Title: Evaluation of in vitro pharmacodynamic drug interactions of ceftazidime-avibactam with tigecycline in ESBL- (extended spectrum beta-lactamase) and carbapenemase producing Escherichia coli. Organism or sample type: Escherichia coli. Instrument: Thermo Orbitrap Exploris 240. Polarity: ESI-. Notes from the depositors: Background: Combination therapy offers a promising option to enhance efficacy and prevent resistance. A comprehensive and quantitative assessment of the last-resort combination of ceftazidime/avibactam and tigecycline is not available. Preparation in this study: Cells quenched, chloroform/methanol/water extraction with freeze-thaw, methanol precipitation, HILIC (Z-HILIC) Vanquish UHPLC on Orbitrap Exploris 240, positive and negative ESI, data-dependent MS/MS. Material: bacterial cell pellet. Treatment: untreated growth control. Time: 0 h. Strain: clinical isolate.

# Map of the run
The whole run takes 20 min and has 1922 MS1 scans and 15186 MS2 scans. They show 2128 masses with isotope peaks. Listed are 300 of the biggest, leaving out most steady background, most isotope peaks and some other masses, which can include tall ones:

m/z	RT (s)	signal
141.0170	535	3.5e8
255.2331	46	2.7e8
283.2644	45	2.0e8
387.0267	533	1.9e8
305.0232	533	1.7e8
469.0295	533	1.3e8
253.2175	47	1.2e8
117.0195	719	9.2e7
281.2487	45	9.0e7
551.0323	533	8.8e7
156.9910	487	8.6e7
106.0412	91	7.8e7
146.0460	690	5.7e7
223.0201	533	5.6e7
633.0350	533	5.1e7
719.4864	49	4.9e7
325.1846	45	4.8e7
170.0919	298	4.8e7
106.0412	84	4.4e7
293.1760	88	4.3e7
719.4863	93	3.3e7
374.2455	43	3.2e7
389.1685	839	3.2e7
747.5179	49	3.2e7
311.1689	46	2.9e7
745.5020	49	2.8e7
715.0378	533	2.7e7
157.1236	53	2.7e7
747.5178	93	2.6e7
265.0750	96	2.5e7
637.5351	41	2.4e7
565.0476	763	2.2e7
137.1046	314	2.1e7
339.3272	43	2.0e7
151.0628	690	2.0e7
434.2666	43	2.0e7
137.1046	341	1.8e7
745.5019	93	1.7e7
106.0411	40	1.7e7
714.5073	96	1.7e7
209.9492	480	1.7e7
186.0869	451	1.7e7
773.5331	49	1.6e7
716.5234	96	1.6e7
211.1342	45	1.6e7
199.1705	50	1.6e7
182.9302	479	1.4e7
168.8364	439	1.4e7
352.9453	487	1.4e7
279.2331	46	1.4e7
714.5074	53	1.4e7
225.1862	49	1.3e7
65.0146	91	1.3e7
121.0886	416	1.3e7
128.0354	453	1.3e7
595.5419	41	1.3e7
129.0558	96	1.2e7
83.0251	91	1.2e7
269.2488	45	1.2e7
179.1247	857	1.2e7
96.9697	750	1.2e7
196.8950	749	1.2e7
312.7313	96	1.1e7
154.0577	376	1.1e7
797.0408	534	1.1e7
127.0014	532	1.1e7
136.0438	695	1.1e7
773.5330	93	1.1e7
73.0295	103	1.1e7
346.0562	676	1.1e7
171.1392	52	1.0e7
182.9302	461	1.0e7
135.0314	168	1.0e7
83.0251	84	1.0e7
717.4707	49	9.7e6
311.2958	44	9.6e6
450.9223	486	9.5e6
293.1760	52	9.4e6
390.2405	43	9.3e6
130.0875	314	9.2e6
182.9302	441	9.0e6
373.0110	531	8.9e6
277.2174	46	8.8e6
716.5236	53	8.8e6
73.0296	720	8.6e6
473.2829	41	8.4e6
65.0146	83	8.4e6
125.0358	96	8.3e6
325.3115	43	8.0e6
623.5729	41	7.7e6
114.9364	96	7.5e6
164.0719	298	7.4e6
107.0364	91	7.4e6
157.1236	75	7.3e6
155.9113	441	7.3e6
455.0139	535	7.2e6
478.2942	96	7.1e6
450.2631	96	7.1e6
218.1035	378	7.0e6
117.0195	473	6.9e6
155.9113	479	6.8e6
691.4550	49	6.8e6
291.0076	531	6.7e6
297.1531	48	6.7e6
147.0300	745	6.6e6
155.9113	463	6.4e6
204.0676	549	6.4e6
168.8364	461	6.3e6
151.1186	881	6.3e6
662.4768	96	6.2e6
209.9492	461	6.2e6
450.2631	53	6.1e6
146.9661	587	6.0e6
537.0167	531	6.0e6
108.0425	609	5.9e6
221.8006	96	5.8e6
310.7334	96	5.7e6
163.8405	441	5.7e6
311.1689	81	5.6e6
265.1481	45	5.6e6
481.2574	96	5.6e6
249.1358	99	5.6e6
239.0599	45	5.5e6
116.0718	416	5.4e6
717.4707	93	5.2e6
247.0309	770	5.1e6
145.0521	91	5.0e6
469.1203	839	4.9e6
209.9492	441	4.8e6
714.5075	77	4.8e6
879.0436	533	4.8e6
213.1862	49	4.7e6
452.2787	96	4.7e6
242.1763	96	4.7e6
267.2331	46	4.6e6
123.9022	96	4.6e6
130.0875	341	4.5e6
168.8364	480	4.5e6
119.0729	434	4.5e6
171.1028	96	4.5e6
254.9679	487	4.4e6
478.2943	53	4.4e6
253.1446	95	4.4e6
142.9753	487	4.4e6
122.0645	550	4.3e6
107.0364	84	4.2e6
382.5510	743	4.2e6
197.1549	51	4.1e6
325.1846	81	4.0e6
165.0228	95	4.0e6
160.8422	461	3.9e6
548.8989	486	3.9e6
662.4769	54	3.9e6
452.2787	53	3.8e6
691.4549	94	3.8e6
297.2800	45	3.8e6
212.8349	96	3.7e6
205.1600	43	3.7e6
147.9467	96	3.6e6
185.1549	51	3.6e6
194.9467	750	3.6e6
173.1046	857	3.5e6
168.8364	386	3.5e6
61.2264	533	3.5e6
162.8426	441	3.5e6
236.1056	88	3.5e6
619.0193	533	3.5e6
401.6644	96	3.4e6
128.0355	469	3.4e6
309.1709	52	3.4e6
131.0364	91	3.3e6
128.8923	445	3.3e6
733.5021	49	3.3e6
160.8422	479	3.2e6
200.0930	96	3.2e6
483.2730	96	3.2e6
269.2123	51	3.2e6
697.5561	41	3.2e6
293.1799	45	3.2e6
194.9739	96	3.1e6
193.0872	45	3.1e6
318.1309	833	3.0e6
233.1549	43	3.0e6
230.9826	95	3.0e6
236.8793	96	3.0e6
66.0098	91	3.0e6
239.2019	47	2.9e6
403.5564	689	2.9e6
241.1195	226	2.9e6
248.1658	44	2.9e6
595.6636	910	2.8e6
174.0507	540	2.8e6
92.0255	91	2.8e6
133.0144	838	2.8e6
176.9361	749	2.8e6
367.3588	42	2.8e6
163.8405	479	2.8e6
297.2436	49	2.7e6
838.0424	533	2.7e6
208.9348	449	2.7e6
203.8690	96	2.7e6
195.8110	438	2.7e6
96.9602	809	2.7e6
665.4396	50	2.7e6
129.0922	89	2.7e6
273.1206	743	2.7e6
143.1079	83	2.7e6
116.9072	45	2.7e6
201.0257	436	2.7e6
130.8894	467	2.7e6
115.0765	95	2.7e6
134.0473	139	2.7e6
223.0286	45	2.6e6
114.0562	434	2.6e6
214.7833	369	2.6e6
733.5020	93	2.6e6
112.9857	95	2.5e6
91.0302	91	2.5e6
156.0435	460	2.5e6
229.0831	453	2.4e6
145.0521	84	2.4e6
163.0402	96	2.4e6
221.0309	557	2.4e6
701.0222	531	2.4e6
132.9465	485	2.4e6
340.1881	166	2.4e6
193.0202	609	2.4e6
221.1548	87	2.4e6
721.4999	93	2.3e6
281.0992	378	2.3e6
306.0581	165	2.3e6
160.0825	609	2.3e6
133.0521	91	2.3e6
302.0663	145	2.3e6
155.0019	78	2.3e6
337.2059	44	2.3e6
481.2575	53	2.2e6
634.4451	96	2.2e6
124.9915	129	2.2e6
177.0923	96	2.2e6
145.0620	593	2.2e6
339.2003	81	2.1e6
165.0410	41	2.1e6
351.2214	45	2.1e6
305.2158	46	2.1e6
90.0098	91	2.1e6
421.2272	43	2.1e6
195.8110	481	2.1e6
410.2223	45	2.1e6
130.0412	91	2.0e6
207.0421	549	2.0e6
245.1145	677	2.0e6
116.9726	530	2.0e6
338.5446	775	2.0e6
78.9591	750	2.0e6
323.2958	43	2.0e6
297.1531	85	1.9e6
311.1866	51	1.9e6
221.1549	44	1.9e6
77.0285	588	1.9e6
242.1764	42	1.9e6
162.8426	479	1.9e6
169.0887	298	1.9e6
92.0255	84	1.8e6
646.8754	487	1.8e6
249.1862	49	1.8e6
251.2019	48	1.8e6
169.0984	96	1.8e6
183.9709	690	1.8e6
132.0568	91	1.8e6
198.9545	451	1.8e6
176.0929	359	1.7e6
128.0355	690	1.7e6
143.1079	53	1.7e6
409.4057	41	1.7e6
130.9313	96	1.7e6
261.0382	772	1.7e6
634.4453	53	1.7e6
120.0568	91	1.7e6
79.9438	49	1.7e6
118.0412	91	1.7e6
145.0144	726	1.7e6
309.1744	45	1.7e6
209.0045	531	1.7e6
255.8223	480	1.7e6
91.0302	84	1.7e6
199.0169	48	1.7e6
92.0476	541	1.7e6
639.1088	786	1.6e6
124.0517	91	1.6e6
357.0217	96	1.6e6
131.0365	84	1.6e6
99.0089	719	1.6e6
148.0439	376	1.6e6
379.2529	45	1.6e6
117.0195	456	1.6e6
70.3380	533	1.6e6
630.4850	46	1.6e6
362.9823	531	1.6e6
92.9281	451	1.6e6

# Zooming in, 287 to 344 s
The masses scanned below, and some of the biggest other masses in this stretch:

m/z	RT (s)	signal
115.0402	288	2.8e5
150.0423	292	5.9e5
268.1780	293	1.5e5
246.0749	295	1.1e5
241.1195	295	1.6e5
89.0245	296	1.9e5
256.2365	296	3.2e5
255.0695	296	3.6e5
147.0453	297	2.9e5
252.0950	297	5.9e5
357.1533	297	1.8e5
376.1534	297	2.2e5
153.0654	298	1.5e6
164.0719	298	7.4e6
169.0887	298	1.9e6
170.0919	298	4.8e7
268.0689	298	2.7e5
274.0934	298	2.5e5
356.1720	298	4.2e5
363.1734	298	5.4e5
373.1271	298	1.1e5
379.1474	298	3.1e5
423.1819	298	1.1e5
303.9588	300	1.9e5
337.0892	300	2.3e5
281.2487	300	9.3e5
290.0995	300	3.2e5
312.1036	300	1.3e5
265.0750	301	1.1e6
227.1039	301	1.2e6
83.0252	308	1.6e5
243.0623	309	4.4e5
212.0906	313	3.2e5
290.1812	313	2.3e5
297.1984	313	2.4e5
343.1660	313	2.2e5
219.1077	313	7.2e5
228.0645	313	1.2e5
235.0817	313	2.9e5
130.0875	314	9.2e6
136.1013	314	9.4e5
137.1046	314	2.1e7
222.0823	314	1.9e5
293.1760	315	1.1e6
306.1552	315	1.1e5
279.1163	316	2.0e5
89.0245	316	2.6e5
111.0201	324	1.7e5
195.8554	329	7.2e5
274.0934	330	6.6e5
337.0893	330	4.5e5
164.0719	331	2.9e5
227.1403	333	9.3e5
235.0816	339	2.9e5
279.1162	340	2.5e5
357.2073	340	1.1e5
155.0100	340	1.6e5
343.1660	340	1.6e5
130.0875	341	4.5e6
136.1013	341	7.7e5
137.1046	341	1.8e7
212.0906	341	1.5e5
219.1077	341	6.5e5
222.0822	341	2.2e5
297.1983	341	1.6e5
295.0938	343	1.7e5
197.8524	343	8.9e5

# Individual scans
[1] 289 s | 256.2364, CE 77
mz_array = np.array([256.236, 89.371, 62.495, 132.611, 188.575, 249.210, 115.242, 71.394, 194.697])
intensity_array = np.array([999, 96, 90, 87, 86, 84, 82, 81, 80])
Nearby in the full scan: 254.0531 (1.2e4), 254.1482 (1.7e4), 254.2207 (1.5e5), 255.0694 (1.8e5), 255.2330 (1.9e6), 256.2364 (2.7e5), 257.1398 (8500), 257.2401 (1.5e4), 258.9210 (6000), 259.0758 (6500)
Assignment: Tentative composition C16H31O2-. What was isolated is the M+1 isotope of that ion.

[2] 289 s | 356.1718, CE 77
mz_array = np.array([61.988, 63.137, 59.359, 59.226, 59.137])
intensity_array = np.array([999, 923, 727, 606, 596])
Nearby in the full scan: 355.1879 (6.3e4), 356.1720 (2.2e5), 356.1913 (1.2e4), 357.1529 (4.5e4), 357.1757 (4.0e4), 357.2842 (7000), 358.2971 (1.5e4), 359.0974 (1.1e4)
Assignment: Tentative composition C17H26NO7-. A better scan would help confirm this. Much of the strong signal is not assigned to this ion.

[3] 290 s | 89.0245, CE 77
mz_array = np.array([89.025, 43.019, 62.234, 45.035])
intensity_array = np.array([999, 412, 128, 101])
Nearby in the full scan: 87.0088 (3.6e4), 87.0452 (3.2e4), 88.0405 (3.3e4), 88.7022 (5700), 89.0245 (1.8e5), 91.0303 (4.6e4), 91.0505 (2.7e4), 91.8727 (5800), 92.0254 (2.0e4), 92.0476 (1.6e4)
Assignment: Ion formula C3H5O3-; adduct and structure open. A better scan would help confirm this. Estimated probability 0.98.
Fragment ions: 43.019 = C2H3O- loss of CH2O2 | 45.035 = C2H5O- loss of CO2 | 89.025 = C3H5O3- precursor

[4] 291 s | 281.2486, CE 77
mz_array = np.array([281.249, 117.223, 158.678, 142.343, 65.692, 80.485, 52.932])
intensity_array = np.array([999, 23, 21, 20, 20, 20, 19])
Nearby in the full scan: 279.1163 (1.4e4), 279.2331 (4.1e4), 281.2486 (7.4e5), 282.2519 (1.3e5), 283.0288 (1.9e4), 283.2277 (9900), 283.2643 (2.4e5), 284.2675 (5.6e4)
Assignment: Ion formula C18H33O2-; adduct and structure open. A better scan would help confirm this.

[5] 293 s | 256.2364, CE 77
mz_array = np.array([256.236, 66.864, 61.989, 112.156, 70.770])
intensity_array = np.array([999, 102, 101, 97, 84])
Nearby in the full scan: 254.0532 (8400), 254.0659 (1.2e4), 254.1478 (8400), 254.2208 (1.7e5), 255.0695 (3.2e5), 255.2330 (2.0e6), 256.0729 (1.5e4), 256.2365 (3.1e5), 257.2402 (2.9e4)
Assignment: Ion formula C16H31O2-; adduct and structure open. What was isolated is the M+1 isotope of that ion.

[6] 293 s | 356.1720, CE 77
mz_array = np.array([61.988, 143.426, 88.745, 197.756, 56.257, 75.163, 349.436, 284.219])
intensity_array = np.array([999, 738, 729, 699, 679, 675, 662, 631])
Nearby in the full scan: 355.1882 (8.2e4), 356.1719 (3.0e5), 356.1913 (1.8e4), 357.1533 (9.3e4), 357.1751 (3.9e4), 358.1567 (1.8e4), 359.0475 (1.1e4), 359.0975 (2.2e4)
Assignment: Tentative composition C17H26NO7-. A better scan would help confirm this. Much of the strong signal is not assigned to this ion.

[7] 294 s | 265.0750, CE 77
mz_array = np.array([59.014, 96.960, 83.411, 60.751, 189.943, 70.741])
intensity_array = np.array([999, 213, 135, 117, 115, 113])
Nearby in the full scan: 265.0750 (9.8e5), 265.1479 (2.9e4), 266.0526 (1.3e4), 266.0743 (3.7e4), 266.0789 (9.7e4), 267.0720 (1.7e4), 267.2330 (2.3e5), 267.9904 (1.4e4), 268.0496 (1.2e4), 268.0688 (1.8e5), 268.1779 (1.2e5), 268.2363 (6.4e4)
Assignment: Ion C10H17O6S-, likely [M-H]- of C10H18O6S; structure open. A better scan would help confirm this. Estimated probability 0.76.
Fragment ions: 59.014 = C2H3O2- | 96.960 = HO4S-

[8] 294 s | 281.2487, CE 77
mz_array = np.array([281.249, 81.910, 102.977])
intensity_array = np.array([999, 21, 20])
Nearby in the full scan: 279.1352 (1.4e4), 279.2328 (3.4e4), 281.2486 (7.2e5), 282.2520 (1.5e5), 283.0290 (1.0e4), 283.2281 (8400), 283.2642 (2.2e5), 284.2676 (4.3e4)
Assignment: Tentative composition C18H33O2-. A better scan would help confirm this.

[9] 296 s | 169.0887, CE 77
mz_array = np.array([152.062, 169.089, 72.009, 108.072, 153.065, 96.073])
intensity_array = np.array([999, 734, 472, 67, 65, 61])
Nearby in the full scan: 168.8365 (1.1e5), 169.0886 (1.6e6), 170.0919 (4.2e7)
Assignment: Losses from the precursor: NH3 to 152.062.

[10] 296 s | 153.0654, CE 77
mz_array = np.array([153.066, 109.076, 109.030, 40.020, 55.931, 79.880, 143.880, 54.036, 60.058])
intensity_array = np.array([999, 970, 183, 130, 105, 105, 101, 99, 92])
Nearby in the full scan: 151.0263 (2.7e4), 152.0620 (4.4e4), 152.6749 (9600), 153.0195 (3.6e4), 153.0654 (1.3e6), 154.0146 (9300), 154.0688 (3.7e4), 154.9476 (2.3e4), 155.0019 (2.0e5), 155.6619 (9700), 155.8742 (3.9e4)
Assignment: Losses from the precursor: CO2 to 109.076.

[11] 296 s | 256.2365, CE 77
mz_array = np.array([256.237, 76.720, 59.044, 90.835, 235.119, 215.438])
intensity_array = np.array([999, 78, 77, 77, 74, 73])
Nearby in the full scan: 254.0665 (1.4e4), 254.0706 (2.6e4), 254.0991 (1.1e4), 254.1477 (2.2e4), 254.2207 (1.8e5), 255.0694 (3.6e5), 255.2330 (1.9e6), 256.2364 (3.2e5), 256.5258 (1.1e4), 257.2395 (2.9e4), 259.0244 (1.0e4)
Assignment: Tentative composition C16H31O2-. What was isolated is the M+1 isotope of that ion.

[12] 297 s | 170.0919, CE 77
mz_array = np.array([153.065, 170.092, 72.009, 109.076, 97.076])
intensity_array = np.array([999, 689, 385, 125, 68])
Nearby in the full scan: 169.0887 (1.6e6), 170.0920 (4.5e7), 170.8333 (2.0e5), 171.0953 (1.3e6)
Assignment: Losses from the precursor: NH3 to 153.065.

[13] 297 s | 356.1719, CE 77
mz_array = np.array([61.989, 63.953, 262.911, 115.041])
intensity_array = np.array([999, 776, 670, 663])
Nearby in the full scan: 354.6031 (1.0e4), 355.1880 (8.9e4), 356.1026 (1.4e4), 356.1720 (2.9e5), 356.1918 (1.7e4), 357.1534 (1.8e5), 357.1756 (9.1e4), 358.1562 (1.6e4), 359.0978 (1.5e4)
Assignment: Tentative composition C17H26NO7-. A better scan would help confirm this. Estimated probability 0.82.
Fragment ions: 115.041 = C5H7O3-

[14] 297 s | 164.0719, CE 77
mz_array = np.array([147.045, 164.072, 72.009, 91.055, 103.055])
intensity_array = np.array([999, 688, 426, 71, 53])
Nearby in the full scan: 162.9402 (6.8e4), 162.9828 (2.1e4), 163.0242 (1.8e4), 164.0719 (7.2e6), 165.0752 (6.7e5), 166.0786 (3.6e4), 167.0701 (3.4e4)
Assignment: Best structure, with high confidence: Phenylalanine, NC(Cc1ccccc1)C(=O)O (C9H11NO2, [M-H]-). Estimated probability 0.97.
Possible structures for C9H11NO2 [M-H]- (probability): Phenylalanine, NC(Cc1ccccc1)C(=O)O, p=97% | other, p=3%
Fragment ions: 72.009 = C2H2NO2- loss of C7H8 | 91.055 = C7H7- loss of C2H3NO2 | 103.055 = C8H7- loss of CH3NO2 | 147.045 = C9H7O2- loss of NH3 | 164.072 = C9H10NO2- precursor

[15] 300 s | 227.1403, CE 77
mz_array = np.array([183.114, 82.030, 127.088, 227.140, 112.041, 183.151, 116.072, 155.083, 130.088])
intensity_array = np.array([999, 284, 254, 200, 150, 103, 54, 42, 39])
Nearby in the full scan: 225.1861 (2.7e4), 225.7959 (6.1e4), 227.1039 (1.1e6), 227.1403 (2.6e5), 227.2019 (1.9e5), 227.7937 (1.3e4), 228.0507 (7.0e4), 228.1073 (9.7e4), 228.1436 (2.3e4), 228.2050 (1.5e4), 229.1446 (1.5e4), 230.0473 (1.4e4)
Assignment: Ion C11H19N2O3-, likely [M-H]- of C11H20N2O3; structure open. Estimated probability 0.97.
Fragment ions: 82.030 = C4H4NO- | 112.041 = C5H6NO2- | 116.072 = C5H10NO2- | 127.088 = C6H11N2O- | 155.083 = C7H11N2O2- loss of C4H8O | 183.114 = C9H15N2O2- loss of C2H4O | 183.151 = C10H19N2O- loss of CO2 | 227.140 = C11H19N2O3- precursor

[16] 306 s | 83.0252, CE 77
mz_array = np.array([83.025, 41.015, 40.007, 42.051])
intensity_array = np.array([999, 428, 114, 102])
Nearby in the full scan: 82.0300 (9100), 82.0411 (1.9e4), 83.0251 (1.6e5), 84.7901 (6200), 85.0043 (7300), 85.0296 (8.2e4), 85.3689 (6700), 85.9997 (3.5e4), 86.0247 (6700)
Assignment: Ion formula C3H3N2O-; adduct and structure open. Estimated probability 1.00.
Possible structures for C3H4N2O [M-H]- (probability): 1,3-Dihydroimidazol-2-one, O=c1[nH]cc[nH]1, p=13% | Cyanoacetamide, N#CCC(N)=O, p=3% | other, p=84%

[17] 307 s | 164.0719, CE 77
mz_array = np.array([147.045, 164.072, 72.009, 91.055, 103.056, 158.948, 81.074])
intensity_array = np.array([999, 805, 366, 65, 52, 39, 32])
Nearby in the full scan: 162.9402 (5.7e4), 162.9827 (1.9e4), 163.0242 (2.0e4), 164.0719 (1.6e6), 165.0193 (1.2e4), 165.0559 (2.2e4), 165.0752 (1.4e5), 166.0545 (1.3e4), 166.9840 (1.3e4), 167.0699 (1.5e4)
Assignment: Best structure, with high confidence: Phenylalanine, NC(Cc1ccccc1)C(=O)O (C9H11NO2, [M-H]-). Estimated probability 0.97.
Possible structures for C9H11NO2 [M-H]- (probability): Phenylalanine, NC(Cc1ccccc1)C(=O)O, p=97% | other, p=3%
Fragment ions: 72.009 = C2H2NO2- loss of C7H8 | 91.055 = C7H7- loss of C2H3NO2 | 103.056 = C8H7- loss of CH3NO2 | 147.045 = C9H7O2- loss of NH3 | 164.072 = C9H10NO2- precursor

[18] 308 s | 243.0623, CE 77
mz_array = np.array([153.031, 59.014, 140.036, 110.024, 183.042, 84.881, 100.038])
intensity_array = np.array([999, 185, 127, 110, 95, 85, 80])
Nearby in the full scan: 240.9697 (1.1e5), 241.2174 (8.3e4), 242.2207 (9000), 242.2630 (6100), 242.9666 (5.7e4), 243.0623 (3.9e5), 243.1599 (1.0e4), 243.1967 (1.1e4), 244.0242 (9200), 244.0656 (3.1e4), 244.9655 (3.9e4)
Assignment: Best structure, with high confidence: Pseudouridine, O=c1[nH]cc(C2OC(CO)C(O)C2O)c(=O)[nH]1 (C9H12N2O6, [M-H]-). Estimated probability 0.93.
Possible structures for C9H12N2O6 [M-H]- (probability): Pseudouridine, O=c1[nH]cc(C2OC(CO)C(O)C2O)c(=O)[nH]1, p=93% | other, p=7%
Fragment ions: 59.014 = C2H3O2- | 110.024 = C5H4NO2- | 140.036 = C6H6NO3- | 153.031 = C6H5N2O3- loss of C3H6O3 | 183.042 = C7H7N2O4- loss of C2H4O2

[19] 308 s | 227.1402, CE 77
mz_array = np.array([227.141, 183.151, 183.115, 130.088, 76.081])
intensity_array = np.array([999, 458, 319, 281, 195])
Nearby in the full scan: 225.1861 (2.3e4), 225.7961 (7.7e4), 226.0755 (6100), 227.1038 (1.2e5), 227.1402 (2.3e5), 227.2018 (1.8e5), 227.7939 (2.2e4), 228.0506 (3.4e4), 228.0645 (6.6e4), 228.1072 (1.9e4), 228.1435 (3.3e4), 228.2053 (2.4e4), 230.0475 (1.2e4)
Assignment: Ion C11H19N2O3-, likely [M-H]- of C11H20N2O3; structure open. Estimated probability 0.99.
Possible structures for C11H20N2O3 [M-H]- (probability): Pro-ile, CCC(C)C(NC(=O)C1CCCN1)C(=O)O, p=17% | other, p=83%
Fragment ions: 130.088 = C6H12NO2- loss of C5H7NO | 183.115 = C9H15N2O2- loss of C2H4O | 183.151 = C10H19N2O- loss of CO2 | 227.141 = C11H19N2O3- precursor

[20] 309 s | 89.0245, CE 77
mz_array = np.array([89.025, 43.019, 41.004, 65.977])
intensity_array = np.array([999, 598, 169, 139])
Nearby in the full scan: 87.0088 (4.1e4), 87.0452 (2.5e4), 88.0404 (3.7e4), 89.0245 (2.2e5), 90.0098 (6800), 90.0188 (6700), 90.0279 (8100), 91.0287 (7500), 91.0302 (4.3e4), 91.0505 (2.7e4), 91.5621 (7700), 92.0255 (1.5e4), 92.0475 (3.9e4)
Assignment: Ion formula C3H5O3-; adduct and structure open. Estimated probability 1.00.
Fragment ions: 41.004 = C2HO- loss of CH4O2 | 43.019 = C2H3O- loss of CH2O2 | 89.025 = C3H5O3- precursor

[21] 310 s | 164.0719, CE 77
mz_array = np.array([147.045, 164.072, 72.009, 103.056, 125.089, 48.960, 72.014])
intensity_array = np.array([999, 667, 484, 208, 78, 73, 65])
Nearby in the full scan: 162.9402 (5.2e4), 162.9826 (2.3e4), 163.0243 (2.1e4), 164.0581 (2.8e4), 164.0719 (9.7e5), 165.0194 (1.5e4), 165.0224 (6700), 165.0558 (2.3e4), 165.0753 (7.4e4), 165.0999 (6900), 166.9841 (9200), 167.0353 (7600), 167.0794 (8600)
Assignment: Best structure, with high confidence: Phenylalanine, NC(Cc1ccccc1)C(=O)O (C9H11NO2, [M-H]-). Estimated probability 0.95. Class: Carboxylic acids and derivatives.
Possible structures for C9H11NO2 [M-H]- (probability): Phenylalanine, NC(Cc1ccccc1)C(=O)O, p=95% | other, p=5%
Fragment ions: 72.009 = C2H2NO2- loss of C7H8 | 103.056 = C8H7- loss of CH3NO2 | 147.045 = C9H7O2- loss of NH3 | 164.072 = C9H10NO2- precursor

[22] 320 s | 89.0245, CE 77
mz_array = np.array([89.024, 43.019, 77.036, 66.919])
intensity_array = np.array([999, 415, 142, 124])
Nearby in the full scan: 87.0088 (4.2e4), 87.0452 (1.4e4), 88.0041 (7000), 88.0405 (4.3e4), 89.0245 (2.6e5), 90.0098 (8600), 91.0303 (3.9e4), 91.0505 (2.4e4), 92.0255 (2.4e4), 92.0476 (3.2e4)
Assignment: Ion formula C3H5O3-; adduct and structure open. Estimated probability 1.00.
Fragment ions: 43.019 = C2H3O- loss of CH2O2 | 89.024 = C3H5O3- precursor

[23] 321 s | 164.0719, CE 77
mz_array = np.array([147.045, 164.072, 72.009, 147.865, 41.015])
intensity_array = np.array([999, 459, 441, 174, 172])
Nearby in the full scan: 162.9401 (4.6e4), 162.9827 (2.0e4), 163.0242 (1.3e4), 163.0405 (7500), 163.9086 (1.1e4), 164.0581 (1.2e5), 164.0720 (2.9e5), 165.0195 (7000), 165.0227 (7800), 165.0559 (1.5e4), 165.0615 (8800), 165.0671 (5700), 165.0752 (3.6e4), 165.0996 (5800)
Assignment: Ion C9H10NO2-, likely [M-H]- of C9H11NO2; structure open. Estimated probability 0.98.
Possible structures for C9H11NO2 [M-H]- (probability): Phenylalanine, NC(Cc1ccccc1)C(=O)O, p=41% | other, p=59%
Fragment ions: 72.009 = C2H2NO2- loss of C7H8 | 147.045 = C9H7O2- loss of NH3 | 164.072 = C9H10NO2- precursor

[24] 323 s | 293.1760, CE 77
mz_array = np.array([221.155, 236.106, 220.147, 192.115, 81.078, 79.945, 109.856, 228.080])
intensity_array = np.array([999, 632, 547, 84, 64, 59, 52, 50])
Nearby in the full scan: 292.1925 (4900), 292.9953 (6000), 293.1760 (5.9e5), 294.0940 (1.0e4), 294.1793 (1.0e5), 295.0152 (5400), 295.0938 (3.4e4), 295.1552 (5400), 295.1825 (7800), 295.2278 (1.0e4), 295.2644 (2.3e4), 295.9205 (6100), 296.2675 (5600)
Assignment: Precursor ion composition C17H25O4-; no structure assigned.
Fragment ions: 220.147 = C14H20O2-• | 221.155 = C14H21O2- loss of C3H4O2 | 236.106 = C13H16O4-•

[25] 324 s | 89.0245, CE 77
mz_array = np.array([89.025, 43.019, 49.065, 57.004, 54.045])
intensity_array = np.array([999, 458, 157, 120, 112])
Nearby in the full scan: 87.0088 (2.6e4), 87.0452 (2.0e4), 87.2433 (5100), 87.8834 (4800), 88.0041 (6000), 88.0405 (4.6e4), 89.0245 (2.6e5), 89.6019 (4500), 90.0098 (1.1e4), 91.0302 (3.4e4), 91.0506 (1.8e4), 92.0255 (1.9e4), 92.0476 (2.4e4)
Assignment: Ion formula C3H5O3-; adduct and structure open. May be an in-source fragment. Estimated probability 1.00.
Fragment ions: 43.019 = C2H3O- loss of CH2O2 | 89.025 = C3H5O3- precursor

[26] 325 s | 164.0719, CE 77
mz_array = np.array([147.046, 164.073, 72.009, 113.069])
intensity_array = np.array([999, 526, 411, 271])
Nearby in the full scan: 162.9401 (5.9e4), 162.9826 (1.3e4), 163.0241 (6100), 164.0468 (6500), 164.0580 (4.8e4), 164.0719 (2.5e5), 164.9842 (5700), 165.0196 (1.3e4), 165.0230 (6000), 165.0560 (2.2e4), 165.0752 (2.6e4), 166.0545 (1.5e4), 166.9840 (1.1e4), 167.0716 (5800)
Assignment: Ion C9H10NO2-, likely [M-H]- of C9H11NO2; structure open. Estimated probability 0.93.
Possible structures for C9H11NO2 [M-H]- (probability): Phenylalanine, NC(Cc1ccccc1)C(=O)O, p=30% | other, p=70%
Fragment ions: 72.009 = C2H2NO2- loss of C7H8 | 147.046 = C9H7O2- loss of NH3 | 164.073 = C9H10NO2- precursor

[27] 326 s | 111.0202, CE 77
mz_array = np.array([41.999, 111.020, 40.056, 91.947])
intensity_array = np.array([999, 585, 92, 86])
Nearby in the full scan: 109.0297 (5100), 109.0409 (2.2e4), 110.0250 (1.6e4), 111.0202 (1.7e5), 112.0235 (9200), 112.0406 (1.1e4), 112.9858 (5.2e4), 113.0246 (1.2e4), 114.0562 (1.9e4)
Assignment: Ion formula C4H3N2O2-; adduct and structure open. Estimated probability 1.00.
Fragment ions: 41.999 = CNO- loss of C3H3NO | 111.020 = C4H3N2O2- precursor

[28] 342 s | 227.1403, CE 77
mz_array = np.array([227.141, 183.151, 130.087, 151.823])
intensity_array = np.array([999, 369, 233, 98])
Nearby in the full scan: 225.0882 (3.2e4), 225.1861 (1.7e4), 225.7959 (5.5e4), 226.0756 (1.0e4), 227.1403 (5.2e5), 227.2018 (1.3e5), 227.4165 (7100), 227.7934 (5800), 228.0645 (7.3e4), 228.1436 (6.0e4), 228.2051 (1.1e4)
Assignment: Ion C11H19N2O3-, likely [M-H]- of C11H20N2O3; structure open. Estimated probability 0.93.
Fragment ions: 130.087 = C6H12NO2- loss of C5H7NO | 183.151 = C10H19N2O- loss of CO2 | 227.141 = C11H19N2O3- precursor

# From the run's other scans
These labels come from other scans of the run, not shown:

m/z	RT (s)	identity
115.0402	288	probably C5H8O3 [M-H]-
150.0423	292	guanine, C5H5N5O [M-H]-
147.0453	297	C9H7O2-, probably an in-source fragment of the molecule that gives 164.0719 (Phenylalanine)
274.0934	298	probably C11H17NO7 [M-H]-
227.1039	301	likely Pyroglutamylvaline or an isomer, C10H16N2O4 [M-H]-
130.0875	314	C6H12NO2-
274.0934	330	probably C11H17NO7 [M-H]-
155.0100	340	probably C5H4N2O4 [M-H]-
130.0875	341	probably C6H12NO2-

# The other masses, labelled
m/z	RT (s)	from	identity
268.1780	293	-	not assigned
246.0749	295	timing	probably [M-H+CH3COONa]- of the molecule that gives 164.0719 (Phenylalanine)
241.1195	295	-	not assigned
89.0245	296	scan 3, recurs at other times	probably C3H5O3- (perhaps background, or a peak's tail)
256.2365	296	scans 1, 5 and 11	perhaps an isotope peak of C16H31O2-
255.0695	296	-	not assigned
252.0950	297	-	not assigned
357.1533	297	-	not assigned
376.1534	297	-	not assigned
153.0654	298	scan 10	not assigned
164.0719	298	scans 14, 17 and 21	Phenylalanine, C9H11NO2 [M-H]-
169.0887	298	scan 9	not assigned
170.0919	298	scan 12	not assigned
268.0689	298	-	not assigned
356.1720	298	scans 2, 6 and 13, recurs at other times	tentatively C17H26NO7- (the spectrum may be mixed) (perhaps background, or a peak's tail)
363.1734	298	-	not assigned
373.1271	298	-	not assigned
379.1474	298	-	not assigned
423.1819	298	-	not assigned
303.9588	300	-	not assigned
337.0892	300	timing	probably [M+NO3]- of the molecule that gives 274.0934 (C11H17NO7)
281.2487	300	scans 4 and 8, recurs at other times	probably C18H33O2- (perhaps background, or a peak's tail)
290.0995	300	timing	probably [M+NO3]- of the molecule that gives 227.1039 (likely Pyroglutamylvaline or an isomer)
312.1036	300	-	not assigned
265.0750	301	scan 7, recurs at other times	probably C10H18O6S [M-H]- (perhaps background, or a peak's tail)
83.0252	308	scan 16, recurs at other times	C3H3N2O- (perhaps background, or a peak's tail)
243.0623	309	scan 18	Pseudouridine, C9H12N2O6 [M-H]-
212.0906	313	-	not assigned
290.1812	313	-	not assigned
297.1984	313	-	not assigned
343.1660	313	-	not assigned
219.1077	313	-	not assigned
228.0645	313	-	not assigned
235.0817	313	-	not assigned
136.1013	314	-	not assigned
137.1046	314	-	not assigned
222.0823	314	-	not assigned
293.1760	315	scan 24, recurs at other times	C17H25O4- (perhaps background, or a peak's tail)
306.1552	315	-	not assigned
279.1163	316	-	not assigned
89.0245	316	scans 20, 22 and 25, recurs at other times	C3H5O3- (perhaps background, or a peak's tail)
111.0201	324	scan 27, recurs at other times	C4H3N2O2- (perhaps background, or a peak's tail)
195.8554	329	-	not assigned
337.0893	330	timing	probably [M+NO3]- of the molecule that gives 274.0934 (C11H17NO7)
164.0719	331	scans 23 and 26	probably C9H11NO2 [M-H]-
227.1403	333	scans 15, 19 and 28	probably C11H20N2O3 [M-H]-
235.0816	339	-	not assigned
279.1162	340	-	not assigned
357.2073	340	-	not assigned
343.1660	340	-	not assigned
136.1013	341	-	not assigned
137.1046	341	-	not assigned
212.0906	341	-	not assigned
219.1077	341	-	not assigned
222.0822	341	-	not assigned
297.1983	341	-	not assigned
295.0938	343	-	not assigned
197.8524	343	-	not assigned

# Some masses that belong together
- At 298 s, 3 masses probably come from one molecule, Phenylalanine (C9H11NO2): 164.0719 [M-H]-, 246.0749 [M-H+CH3COONa]- and 147.0453 fragment.
- At 298 s, 2 masses probably come from one molecule, C11H17NO7: 274.0934 [M-H]- and 337.0892 [M+NO3]-.
- At 301 s, 2 masses probably come from one molecule, likely Pyroglutamylvaline or an isomer (C10H16N2O4): 227.1039 [M-H]- and 290.0995 [M+NO3]-.
- At 330 s, 2 masses probably come from one molecule, C11H17NO7: 274.0934 [M-H]- and 337.0893 [M+NO3]-.